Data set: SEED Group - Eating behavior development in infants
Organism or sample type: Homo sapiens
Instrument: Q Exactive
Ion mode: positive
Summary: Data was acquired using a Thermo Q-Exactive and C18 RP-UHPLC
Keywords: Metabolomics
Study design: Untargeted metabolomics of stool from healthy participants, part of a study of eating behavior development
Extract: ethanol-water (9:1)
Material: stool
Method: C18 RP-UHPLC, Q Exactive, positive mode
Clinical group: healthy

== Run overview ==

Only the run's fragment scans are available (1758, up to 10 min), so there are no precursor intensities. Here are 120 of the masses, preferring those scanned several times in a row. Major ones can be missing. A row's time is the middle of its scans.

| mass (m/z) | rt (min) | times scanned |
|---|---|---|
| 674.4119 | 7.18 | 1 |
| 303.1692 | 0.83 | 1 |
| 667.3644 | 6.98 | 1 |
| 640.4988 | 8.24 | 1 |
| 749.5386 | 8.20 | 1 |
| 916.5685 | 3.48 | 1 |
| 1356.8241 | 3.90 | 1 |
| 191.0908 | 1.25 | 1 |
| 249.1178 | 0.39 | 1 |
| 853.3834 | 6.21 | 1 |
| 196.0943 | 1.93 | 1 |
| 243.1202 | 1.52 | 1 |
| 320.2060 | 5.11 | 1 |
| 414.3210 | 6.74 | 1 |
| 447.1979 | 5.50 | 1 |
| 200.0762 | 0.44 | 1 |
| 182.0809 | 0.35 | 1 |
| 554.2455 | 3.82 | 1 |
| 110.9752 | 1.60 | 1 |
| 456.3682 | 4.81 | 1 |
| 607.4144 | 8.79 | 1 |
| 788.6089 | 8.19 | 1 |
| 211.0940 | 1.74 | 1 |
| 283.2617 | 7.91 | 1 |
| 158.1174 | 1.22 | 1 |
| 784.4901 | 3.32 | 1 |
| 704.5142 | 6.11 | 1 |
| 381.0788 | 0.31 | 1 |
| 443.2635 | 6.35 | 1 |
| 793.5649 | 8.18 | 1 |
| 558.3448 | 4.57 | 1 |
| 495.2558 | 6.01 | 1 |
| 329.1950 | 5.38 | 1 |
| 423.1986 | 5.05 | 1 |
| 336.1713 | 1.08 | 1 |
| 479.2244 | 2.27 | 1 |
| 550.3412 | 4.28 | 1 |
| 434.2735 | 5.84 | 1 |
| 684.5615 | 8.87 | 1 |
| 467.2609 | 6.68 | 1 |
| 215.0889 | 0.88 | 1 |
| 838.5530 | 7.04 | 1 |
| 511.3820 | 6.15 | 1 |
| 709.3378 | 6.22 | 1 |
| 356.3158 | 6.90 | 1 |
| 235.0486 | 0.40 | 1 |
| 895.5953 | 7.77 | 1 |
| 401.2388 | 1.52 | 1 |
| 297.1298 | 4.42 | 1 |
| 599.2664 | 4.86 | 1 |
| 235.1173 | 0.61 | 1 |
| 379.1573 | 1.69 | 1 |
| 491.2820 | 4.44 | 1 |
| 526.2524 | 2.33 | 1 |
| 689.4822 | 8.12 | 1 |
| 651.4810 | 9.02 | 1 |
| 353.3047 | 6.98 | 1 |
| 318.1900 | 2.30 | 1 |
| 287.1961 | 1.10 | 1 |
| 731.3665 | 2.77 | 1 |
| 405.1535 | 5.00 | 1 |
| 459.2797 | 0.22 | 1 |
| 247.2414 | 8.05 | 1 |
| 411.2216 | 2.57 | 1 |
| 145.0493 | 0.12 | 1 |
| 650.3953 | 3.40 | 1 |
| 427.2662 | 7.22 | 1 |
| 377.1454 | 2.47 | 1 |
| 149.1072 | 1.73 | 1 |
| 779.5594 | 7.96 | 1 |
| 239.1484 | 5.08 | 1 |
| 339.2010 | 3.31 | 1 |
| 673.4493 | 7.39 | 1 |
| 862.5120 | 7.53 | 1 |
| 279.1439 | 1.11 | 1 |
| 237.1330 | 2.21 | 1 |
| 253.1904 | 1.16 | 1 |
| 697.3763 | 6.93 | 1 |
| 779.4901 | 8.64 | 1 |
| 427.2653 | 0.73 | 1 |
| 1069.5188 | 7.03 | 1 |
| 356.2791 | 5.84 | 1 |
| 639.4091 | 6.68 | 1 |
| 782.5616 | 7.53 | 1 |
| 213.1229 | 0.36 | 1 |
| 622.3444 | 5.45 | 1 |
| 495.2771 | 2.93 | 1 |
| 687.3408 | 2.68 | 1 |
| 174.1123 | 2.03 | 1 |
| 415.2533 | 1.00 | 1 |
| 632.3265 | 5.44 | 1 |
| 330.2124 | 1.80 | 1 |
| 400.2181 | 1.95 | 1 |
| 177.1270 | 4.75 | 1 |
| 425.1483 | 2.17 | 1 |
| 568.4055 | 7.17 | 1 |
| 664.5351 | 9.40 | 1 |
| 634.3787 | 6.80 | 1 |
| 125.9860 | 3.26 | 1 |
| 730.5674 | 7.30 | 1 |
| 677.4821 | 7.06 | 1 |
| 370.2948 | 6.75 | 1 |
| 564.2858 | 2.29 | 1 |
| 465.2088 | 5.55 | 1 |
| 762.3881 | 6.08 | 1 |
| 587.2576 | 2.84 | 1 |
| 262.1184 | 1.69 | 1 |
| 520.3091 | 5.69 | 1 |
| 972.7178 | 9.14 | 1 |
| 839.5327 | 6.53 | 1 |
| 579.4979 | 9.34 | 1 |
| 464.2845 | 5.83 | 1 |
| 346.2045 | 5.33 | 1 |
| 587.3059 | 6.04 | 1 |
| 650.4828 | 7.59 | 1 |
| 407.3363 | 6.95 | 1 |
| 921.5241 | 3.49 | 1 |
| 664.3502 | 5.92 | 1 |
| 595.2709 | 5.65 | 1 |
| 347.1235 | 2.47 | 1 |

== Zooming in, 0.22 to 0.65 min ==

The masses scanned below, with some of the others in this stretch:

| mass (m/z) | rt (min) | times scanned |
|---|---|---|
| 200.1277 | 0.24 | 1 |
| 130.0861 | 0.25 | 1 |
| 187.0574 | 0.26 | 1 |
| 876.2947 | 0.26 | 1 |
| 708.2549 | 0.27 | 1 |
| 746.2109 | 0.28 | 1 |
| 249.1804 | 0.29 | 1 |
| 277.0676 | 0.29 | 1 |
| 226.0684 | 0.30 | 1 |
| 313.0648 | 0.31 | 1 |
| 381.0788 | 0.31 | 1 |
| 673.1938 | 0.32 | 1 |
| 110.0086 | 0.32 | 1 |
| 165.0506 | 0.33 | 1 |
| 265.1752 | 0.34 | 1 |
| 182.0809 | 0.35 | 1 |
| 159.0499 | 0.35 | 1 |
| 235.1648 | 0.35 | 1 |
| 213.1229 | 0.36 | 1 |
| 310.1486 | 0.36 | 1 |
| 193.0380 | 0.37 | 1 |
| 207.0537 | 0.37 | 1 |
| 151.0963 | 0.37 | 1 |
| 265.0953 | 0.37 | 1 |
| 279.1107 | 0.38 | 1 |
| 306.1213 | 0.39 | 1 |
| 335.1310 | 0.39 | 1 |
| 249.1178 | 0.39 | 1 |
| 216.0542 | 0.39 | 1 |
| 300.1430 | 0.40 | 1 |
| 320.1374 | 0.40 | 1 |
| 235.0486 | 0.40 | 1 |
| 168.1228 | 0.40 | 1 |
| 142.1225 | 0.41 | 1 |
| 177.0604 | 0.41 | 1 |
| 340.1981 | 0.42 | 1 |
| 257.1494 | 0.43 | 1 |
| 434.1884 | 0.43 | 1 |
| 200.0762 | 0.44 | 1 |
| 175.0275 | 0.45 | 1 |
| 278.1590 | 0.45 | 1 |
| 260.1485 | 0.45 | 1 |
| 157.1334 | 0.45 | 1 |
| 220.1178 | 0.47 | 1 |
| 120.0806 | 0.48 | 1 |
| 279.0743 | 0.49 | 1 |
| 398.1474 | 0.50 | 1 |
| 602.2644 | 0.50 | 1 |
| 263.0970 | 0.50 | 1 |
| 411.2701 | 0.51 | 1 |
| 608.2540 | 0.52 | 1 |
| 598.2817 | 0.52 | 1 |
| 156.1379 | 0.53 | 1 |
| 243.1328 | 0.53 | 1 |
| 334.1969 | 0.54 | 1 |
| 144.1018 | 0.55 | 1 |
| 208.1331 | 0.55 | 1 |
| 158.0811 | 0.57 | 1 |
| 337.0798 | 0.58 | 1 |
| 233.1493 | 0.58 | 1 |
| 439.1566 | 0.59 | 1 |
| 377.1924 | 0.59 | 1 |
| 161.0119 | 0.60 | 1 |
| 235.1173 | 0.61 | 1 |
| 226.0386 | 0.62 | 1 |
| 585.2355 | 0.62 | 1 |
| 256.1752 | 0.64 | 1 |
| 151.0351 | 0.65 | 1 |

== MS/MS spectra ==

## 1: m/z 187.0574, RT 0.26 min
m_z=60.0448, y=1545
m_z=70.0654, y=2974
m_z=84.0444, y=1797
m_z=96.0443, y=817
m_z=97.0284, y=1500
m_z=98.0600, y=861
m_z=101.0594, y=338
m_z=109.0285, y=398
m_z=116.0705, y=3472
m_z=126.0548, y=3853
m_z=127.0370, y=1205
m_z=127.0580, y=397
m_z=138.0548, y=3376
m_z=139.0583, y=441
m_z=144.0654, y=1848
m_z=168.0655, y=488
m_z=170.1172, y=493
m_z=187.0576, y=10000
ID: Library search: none. No confident formula. Precursor loses C2H4O2 to 127.0370. Low-mass fragments fit 101.0594 C5H9O2+, 96.0443 C5H6NO+, 84.0444 C4H6NO+. Often a marker: 84.0444 (glutamate or glutamine fragment); isomers are possible.

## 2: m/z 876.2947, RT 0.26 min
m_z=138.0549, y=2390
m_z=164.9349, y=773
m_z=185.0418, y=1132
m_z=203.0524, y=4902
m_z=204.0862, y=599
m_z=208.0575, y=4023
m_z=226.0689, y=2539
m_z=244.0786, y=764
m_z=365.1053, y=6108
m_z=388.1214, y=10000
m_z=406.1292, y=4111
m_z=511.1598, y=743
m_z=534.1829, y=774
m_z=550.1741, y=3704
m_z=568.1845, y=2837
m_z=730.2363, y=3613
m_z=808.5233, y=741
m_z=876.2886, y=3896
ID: Ion C32H55NNaO25+, likely [M+Na]+ of C32H55NO25; structure open. Estimated probability 0.97. Class: Organooxygen compounds.
Ranked candidates for C32H55NO25 [M+Na]+: Lacto-N-fucopentaose V, CC(=O)NC1C(OC2C(O)C(CO)OC(OC(C(O)CO)C(OC3OC(C)C(O)C(O)C3O)C(O)C=O)C2O)OC(CO)C(O)C1OC1OC(CO)C(O)C(O)C1O (0.20); CC(=O)NC1C(OC2C(O)C(CO)OC(OC3C(CO)OC(O)C(O)C3OC3OC(C)C(O)C(O)C3O)C2O)OC(CO)C(O)C1OC1OC(CO)C(O)C(O)C1O (0.17); CC(=O)NC1C(OC2C(O)C(CO)OC(OC3C(CO)OC(O)C(O)C3O)C2O)OC(CO)C(OC2OC(C)C(O)C(O)C2O)C1OC1OC(CO)C(O)C(O)C1O (0.11); CC(=O)NC1C(OC2C(O)C(CO)OC(OC3C(CO)OC(OC4OC(C)C(O)C(O)C4O)C(O)C3O)C2O)OC(CO)C(O)C1OC1OC(CO)C(O)C(O)C1O (0.06); something else (0.46)
Peak assignments: m/z 876.2886 C32H55NNaO25+ precursor; m/z 730.2363 C26H45NNaO21+; m/z 568.1845 C20H35NNaO16+; m/z 534.1829 C22H32NO14+; m/z 406.1292 C23H20NO6+; m/z 388.1214 C14H23NNaO10+; m/z 365.1053 C12H22NaO11+; m/z 244.0786 C8H15NNaO6+; m/z 226.0689 C8H13NNaO5+; m/z 208.0575 C8H11NNaO4+; m/z 204.0862 C8H14NO5+; m/z 203.0524 C6H12NaO6+; m/z 185.0418 C6H10NaO5+; m/z 138.0549 C7H8NO2+

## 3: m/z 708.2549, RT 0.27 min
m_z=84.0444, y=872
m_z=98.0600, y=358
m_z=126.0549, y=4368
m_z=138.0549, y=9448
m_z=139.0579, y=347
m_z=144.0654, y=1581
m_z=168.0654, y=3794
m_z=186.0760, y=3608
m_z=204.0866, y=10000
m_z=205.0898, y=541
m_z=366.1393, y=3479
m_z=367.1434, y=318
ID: [M+H]+ of C26H45NO21; a weak lead is (a-mannosyl)2-b-mannosyl-N-acetylglucosamine, CC(=O)NC1C(O)OC(CO)C(OC2OC(CO)C(O)C(OC3OC(CO)C(O)C(OC4OC(CO)C(O)C(O)C4O)C3O)C2O)C1O or something close to it. Estimated probability 0.53. Class: Organooxygen compounds.
Peak assignments: m/z 366.1393 C14H24NO10+; m/z 204.0866 C8H14NO5+; m/z 186.0760 C8H12NO4+; m/z 168.0654 C8H10NO3+; m/z 144.0654 C6H10NO3+; m/z 138.0549 C7H8NO2+; m/z 126.0549 C6H8NO2+; m/z 84.0444 C4H6NO+

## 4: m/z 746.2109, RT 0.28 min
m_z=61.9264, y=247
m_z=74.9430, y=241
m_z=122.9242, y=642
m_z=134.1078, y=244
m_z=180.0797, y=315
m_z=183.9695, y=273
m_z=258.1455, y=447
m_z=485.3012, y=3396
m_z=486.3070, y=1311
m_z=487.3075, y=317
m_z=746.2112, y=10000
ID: Comes out with scan 3, and together they fit one molecule, C26H45NO21, as [M+H]+ there and [M+K]+ here. The ion is then C26H45KNO21+.

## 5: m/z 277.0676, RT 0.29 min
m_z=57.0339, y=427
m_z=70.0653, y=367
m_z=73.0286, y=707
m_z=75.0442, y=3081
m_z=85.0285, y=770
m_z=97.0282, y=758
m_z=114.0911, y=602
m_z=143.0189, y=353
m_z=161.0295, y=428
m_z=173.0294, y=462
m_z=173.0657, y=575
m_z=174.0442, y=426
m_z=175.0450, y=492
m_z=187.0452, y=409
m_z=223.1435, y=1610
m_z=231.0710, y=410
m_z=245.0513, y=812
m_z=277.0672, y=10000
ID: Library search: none. No confident formula. Low-mass fragments fit 114.0911 C6H12NO+, 97.0282 C5H5O2+, 85.0285 C4H5O2+, 75.0442 C3H7O2+, 73.0286 C3H5O2+, 70.0653 C4H8N+, 57.0339 C3H5O+.

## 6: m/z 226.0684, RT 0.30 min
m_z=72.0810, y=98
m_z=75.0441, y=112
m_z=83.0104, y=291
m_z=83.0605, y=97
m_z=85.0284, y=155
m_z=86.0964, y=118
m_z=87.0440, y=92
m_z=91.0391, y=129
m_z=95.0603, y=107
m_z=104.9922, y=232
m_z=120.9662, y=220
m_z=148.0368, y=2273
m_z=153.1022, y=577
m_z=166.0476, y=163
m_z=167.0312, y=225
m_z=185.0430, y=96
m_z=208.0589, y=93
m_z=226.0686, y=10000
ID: Ion formula probably C8H13NNaO5+. Estimated probability 0.80.
Peak assignments: m/z 226.0686 C8H13NNaO5+ precursor; m/z 208.0589 C8H11NNaO4+; m/z 167.0312 C6H8NaO4+; m/z 166.0476 C6H9NNaO3+; m/z 148.0368 C6H7NNaO2+; m/z 91.0391 C3H7O3+; m/z 87.0440 C4H7O2+; m/z 86.0964 C5H12N+; m/z 85.0284 C4H5O2+; m/z 83.0104 C2H4NaO2+; m/z 75.0441 C3H7O2+; m/z 72.0810 C4H10N+

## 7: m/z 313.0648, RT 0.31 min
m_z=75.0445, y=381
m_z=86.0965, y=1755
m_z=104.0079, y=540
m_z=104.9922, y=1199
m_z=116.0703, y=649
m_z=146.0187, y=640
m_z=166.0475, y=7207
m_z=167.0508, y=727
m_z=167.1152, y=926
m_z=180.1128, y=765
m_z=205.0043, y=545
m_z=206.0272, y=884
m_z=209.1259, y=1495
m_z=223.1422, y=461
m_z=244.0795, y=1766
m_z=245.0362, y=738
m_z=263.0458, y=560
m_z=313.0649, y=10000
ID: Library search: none. No confident formula. Low-mass fragments fit 116.0703 C5H10NO2+, 86.0965 C5H12N+, 75.0445 C3H7O2+. Often a marker: 86.0965 (leucine or isoleucine immonium); isomers are possible.

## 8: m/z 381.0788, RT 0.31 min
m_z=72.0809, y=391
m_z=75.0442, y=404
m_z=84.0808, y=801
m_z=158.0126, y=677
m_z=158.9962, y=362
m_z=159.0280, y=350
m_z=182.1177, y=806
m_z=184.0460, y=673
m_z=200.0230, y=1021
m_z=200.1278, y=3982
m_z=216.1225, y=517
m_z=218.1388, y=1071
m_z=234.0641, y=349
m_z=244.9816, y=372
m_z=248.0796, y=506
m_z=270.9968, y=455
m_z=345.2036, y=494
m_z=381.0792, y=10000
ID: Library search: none. No confident formula. Low-mass fragments fit 84.0808 C5H10N+, 75.0442 C3H7O2+, 72.0809 C4H10N+. Often a marker: 84.0808 (lysine or pipecolate immonium); isomers are possible.

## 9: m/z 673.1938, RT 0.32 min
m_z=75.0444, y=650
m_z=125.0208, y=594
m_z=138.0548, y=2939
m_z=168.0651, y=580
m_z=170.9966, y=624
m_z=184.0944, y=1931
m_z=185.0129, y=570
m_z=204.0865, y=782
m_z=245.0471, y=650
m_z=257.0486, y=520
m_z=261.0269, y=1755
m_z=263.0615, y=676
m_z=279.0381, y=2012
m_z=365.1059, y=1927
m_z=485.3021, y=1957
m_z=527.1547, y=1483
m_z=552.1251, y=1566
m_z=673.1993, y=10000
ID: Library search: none. No confident formula. Low-mass fragments fit 168.0651 C8H10NO3+, 138.0548 C7H8NO2+, 75.0444 C3H7O2+.

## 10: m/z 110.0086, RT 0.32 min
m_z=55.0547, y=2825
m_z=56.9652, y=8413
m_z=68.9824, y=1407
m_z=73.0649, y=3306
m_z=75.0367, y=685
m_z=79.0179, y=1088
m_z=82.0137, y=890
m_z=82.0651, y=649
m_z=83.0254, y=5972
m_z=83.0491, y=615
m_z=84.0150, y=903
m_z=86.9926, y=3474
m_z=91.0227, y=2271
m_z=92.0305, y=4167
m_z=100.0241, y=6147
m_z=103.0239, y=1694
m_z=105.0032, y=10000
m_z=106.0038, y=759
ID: Likely magnesium adduct ion: MgC3H4NO2+. Estimated probability 0.82.

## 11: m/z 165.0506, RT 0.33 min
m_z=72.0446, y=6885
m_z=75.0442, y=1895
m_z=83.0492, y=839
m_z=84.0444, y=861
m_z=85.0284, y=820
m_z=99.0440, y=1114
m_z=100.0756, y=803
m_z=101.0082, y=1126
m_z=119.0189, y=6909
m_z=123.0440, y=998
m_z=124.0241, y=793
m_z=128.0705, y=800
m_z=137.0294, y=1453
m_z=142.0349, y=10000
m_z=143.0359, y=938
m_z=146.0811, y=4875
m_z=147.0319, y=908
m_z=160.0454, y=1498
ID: Likely magnesium adduct ion: MgC6H9N2O2+. This scan alone may not settle the call. Estimated probability 0.92.

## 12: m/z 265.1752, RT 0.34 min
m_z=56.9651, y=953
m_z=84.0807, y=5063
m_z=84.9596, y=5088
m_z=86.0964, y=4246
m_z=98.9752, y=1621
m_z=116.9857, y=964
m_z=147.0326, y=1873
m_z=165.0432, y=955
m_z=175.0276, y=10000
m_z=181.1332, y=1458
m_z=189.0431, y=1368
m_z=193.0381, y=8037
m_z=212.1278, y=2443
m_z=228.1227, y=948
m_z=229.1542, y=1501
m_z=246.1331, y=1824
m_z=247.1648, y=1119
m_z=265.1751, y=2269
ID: Ion formula C11H25N2O5+; adduct and structure open. This scan alone may not settle the call. Some main peaks are unassigned, so the spectrum may be mixed.

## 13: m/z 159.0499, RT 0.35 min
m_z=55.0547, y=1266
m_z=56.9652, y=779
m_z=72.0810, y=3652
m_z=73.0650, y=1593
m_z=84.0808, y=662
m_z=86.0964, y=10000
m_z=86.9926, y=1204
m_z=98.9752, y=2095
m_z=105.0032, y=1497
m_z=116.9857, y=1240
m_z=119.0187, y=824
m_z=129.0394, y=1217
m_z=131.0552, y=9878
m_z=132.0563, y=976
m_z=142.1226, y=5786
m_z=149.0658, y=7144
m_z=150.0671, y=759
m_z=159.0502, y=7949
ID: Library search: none. No confident formula. Precursor loses CO to 131.0552, CH2O to 129.0394.

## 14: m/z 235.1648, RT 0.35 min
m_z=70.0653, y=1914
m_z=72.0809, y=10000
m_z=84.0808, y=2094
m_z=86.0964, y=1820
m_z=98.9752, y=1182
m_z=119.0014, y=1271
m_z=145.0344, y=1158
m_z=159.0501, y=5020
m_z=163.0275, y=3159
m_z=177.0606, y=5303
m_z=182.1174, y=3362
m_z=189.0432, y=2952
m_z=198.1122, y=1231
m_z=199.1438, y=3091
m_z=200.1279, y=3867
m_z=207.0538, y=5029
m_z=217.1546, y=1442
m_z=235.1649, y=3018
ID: Ion formula probably C10H23N2O4+.

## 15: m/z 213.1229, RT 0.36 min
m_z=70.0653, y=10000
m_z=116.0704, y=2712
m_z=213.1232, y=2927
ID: [M+H]+ of C10H16N2O3; probably Pro-Pro, O=C(O)C1CCCN1C(=O)C1CCCN1 or a near isomer. Estimated probability 0.74. Class: Carboxylic acids and derivatives.
Peak assignments: m/z 213.1232 C10H17N2O3+ precursor; m/z 116.0704 C5H10NO2+; m/z 70.0653 C4H8N+

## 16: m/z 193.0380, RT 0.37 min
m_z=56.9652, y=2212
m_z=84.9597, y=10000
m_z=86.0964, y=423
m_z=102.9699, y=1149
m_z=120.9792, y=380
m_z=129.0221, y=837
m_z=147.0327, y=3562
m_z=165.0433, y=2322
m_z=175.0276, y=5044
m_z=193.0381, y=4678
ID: Likely calcium adduct ion: CaC5H13O5+. Estimated probability 0.75.

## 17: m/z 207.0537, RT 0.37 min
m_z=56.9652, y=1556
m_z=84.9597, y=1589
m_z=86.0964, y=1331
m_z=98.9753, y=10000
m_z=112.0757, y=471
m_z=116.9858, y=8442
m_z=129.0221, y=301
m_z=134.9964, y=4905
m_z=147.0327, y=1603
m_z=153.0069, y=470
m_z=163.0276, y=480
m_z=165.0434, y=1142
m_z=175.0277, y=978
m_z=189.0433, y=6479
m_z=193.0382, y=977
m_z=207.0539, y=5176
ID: Likely calcium adduct ion: CaC6H15O5+. Estimated probability 0.89.

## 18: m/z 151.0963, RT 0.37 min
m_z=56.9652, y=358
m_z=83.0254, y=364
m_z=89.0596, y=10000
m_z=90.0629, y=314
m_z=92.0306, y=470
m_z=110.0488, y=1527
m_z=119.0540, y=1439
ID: Ion C6H15O4+, likely [M+H]+ of C6H14O4; structure open. Estimated probability 0.94. Class: Organooxygen compounds.
Ranked candidates for C6H14O4 [M+H]+: Triethylene glycol, OCCOCCOCCO (0.32); something else (0.68)
Peak assignments: m/z 89.0596 C4H9O2+

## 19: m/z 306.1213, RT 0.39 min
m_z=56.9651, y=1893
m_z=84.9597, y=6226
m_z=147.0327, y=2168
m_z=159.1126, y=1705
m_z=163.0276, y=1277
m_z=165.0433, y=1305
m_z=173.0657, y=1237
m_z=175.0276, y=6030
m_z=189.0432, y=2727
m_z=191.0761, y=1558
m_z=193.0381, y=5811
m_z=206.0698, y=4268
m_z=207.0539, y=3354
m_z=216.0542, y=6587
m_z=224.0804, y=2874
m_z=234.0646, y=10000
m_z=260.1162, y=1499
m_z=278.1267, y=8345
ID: Likely calcium adduct ion: CaC11H24NO6+. Estimated probability 0.57.

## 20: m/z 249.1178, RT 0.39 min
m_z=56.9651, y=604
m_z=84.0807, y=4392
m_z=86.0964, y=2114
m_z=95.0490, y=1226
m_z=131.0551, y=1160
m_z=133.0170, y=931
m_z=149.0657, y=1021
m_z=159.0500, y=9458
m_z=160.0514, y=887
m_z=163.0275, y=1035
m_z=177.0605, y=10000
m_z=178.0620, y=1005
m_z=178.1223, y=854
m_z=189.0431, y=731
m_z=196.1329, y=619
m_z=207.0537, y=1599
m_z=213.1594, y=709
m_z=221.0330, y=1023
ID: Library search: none. No confident formula. Low-mass fragments fit 84.0807 C5H10N+. Often a marker: 84.0807 (lysine or pipecolate immonium); isomers are possible.

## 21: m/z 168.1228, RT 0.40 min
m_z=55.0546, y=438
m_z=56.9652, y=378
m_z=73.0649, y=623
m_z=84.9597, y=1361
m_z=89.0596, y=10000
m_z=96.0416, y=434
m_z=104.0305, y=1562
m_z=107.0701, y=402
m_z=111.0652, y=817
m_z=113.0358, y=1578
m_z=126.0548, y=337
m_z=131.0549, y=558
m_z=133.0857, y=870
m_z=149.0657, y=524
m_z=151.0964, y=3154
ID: Comes out with scan 18, and the two masses fit one molecule, C6H14O4, as [M+H]+ there and [M+NH4]+ here. [M+NH4]+ of C6H14O4; best candidate, uncertain: Triethylene glycol, OCCOCCOCCO. Estimated probability 0.66. Class: Organooxygen compounds.
Ranked candidates for C6H14O4 [M+NH4]+: Triethylene glycol, OCCOCCOCCO (0.66); 1-[1-(1-hydroxyethoxy)ethoxy]ethanol, CC(O)OC(C)OC(C)O (0.04); something else (0.30)
Peak assignments: m/z 151.0964 C6H15O4+; m/z 107.0701 C4H11O3+; m/z 89.0596 C4H9O2+; m/z 73.0649 C4H9O+; m/z 55.0546 C4H7+

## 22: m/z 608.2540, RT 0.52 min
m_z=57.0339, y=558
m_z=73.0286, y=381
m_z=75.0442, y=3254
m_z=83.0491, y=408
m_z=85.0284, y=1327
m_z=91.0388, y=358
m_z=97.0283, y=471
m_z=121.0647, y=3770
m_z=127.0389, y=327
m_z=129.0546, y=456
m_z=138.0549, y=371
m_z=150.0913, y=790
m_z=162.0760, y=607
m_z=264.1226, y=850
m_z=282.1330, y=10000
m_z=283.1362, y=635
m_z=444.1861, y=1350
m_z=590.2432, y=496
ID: Ion formula C26H42NO15+; adduct and structure open. Estimated probability 0.97. Class: Organooxygen compounds.
Peak assignments: m/z 590.2432 C26H40NO14+; m/z 444.1861 C20H30NO10+; m/z 282.1330 C14H20NO5+; m/z 264.1226 C14H18NO4+; m/z 162.0760 C6H12NO4+; m/z 150.0913 C9H12NO+; m/z 129.0546 C6H9O3+; m/z 121.0647 C8H9O+; m/z 97.0283 C5H5O2+; m/z 85.0284 C4H5O2+; m/z 83.0491 C5H7O+; m/z 75.0442 C3H7O2+; m/z 57.0339 C3H5O+

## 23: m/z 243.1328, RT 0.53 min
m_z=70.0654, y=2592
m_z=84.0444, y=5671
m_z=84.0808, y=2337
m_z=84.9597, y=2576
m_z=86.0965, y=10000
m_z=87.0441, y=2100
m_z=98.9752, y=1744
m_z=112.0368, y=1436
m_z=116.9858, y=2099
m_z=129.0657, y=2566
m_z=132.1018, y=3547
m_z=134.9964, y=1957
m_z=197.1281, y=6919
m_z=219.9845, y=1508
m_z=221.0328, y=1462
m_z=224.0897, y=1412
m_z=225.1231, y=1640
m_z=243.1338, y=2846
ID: Ion C11H19N2O4+, likely [M+H]+ of C11H18N2O4; structure open. This scan alone may not settle the call. Estimated probability 0.78.
Peak assignments: m/z 243.1338 C11H19N2O4+ precursor; m/z 225.1231 C11H17N2O3+; m/z 197.1281 C10H17N2O2+; m/z 132.1018 C6H14NO2+; m/z 129.0657 C5H9N2O2+; m/z 87.0441 C4H7O2+; m/z 86.0965 C5H12N+; m/z 84.0808 C5H10N+; m/z 84.0444 C4H6NO+; m/z 70.0654 C4H8N+

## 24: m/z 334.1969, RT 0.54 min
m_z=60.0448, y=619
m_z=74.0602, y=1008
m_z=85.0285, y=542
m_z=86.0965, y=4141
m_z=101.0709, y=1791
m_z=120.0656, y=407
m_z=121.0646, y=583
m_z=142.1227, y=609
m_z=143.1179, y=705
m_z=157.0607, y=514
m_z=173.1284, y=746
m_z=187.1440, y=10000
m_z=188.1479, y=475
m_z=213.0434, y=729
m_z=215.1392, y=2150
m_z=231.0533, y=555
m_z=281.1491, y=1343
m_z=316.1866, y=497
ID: Ion C14H28N3O6+, likely [M+H]+ of C14H27N3O6; structure open. Estimated probability 0.95. Class: Polypeptides.
Ranked candidates for C14H27N3O6 [M+H]+: Thr-Leu-Thr, CC(C)CC(NC(=O)C(N)C(C)O)C(=O)NC(C(=O)O)C(C)O (0.19); Thr-Ile-Thr, CCC(C)C(NC(=O)C(N)C(C)O)C(=O)NC(C(=O)O)C(C)O (0.11); something else (0.70)
Peak assignments: m/z 316.1866 C14H26N3O5+; m/z 281.1491 C14H21N2O4+; m/z 215.1392 C10H19N2O3+; m/z 187.1440 C9H19N2O2+; m/z 173.1284 C8H17N2O2+; m/z 157.0607 C6H9N2O3+; m/z 143.1179 C7H15N2O+; m/z 142.1227 C8H16NO+; m/z 121.0646 C8H9O+; m/z 120.0656 C4H10NO3+; m/z 101.0709 C4H9N2O+; m/z 86.0965 C5H12N+; m/z 85.0285 C4H5O2+; m/z 74.0602 C3H8NO+; m/z 60.0448 C2H6NO+

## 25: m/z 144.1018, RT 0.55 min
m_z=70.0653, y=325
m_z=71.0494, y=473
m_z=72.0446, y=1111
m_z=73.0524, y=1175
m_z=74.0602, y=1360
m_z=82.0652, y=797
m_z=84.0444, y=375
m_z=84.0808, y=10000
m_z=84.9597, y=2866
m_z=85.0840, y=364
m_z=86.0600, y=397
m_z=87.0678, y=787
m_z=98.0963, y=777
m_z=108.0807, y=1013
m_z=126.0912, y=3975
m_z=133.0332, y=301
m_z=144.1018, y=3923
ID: Ion formula C7H14NO2+; adduct and structure open. Estimated probability 0.99.
Peak assignments: m/z 144.1018 C7H14NO2+ precursor; m/z 126.0912 C7H12NO+; m/z 108.0807 C7H10N+; m/z 98.0963 C6H12N+; m/z 84.0808 C5H10N+; m/z 82.0652 C5H8N+; m/z 74.0602 C3H8NO+; m/z 72.0446 C3H6NO+; m/z 71.0494 C4H7O+

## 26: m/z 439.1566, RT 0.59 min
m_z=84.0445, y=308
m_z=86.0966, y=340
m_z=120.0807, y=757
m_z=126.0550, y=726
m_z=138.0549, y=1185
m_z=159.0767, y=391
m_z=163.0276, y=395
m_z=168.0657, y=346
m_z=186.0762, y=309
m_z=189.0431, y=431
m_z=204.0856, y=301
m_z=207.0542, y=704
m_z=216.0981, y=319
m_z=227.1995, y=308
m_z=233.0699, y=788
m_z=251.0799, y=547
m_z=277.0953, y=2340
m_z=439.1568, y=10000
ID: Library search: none. No confident formula. Low-mass fragments fit 168.0657 C8H10NO3+, 159.0767 C6H11N2O3+, 138.0549 C7H8NO2+, 126.0550 C6H8NO2+, 120.0807 C8H10N+, 86.0966 C5H12N+, 84.0445 C4H6NO+. Often a marker: 120.0807 (phenylalanine immonium); isomers are possible.

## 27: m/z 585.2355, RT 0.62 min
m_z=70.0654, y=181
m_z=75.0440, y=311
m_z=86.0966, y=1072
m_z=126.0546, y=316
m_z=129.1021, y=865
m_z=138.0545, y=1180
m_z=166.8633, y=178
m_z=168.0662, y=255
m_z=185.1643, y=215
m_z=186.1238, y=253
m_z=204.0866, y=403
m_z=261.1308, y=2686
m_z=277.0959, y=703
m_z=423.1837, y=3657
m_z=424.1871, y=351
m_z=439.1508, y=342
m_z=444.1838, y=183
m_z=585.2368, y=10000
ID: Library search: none. No confident formula. Precursor loses C6H10O5 to 423.1837, C12H20O10 to 261.1308. Low-mass fragments fit 138.0545 C7H8NO2+, 129.1021 C6H13N2O+, 126.0546 C6H8NO2+, 86.0966 C5H12N+, 75.0440 C3H7O2+. Often a marker: 86.0966 (leucine or isoleucine immonium); isomers are possible.

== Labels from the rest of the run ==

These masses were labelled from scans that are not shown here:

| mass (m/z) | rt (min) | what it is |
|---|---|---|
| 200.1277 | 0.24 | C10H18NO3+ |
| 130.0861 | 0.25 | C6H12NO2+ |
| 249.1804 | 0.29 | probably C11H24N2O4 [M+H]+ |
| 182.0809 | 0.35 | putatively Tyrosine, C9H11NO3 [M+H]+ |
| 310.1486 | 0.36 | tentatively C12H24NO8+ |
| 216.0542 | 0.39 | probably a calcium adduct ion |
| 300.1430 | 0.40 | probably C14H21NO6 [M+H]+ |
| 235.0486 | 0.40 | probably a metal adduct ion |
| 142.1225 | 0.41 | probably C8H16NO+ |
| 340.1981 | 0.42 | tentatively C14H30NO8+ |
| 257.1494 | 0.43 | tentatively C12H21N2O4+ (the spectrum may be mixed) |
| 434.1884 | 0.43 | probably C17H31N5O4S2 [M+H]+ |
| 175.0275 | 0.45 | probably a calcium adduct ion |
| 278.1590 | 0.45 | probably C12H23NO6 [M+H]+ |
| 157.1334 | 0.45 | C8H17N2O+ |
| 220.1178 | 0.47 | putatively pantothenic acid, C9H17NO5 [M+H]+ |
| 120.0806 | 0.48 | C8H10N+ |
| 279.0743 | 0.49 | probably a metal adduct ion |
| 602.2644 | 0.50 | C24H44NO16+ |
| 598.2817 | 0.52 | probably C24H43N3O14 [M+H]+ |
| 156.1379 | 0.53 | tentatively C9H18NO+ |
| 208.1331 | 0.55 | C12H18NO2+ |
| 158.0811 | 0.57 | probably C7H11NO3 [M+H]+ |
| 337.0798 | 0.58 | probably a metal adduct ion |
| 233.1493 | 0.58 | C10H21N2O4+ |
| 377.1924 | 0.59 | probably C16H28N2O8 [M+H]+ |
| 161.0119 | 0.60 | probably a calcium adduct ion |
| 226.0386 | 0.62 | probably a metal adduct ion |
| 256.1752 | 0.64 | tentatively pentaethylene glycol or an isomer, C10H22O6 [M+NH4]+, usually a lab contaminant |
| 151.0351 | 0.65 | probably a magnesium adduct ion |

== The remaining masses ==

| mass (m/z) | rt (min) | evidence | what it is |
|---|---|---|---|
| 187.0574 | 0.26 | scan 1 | unknown |
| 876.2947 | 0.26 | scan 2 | probably C32H55NO25 [M+Na]+ |
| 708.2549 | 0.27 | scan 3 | tentatively (a-mannosyl)2-b-mannosyl-N-acetylglucosamine or an isomer, C26H45NO21 [M+H]+ |
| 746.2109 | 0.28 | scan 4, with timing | probably [M+K]+ of the molecule that gives 708.2549 (tentatively (a-mannosyl)2-b-mannosyl-N-acetylglucosamine or an isomer) |
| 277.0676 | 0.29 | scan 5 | unknown |
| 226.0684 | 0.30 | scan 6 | tentatively C8H13NNaO5+ |
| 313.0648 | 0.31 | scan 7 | unknown |
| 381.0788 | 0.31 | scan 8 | unknown |
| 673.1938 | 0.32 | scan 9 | unknown |
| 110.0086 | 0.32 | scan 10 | probably a magnesium adduct ion |
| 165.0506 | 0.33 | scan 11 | probably a magnesium adduct ion |
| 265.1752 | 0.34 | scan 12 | probably C11H25N2O5+ (the spectrum may be mixed) |
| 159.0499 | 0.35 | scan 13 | unknown |
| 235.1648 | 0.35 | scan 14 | tentatively C10H23N2O4+ |
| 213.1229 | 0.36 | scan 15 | likely Pro-Pro or an isomer, C10H16N2O3 [M+H]+ |
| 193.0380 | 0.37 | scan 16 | probably a calcium adduct ion |
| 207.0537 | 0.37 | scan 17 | probably a calcium adduct ion |
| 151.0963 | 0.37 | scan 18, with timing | probably [M+H]+ of the molecule that gives 168.1228 (tentatively Triethylene glycol), usually a lab contaminant |
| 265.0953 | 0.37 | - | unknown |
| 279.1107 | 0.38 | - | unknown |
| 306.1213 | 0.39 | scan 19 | probably a calcium adduct ion |
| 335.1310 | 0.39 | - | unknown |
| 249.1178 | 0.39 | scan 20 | unknown |
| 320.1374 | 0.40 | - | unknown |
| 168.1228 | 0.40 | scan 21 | tentatively Triethylene glycol, C6H14O4 [M+NH4]+, usually a lab contaminant |
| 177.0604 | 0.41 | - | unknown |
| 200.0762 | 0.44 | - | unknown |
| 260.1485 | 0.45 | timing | probably [M+H-H2O]+ of the molecule that gives 278.1590 (C12H23NO6) |
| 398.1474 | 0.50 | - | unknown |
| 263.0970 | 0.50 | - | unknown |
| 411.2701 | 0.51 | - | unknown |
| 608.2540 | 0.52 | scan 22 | C26H42NO15+ |
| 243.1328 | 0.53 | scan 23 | probably C11H18N2O4 [M+H]+ |
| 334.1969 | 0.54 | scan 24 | probably C14H27N3O6 [M+H]+ |
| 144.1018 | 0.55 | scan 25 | C7H14NO2+ |
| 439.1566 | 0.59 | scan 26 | unknown |
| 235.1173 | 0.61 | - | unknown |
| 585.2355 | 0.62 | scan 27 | unknown |

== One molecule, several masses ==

- At 0.27 min, 2 masses probably come from one molecule, tentatively (a-mannosyl)2-b-mannosyl-N-acetylglucosamine or an isomer (C26H45NO21): 708.2549 [M+H]+ and 746.2109 [M+K]+.
- At 0.40 min, 2 masses probably come from one molecule, tentatively Triethylene glycol (C6H14O4), usually a lab contaminant: 168.1228 [M+NH4]+ and 151.0963 [M+H]+.
- At 0.45 min, 2 masses probably come from one molecule, C12H23NO6: 278.1590 [M+H]+ and 260.1485 [M+H-H2O]+.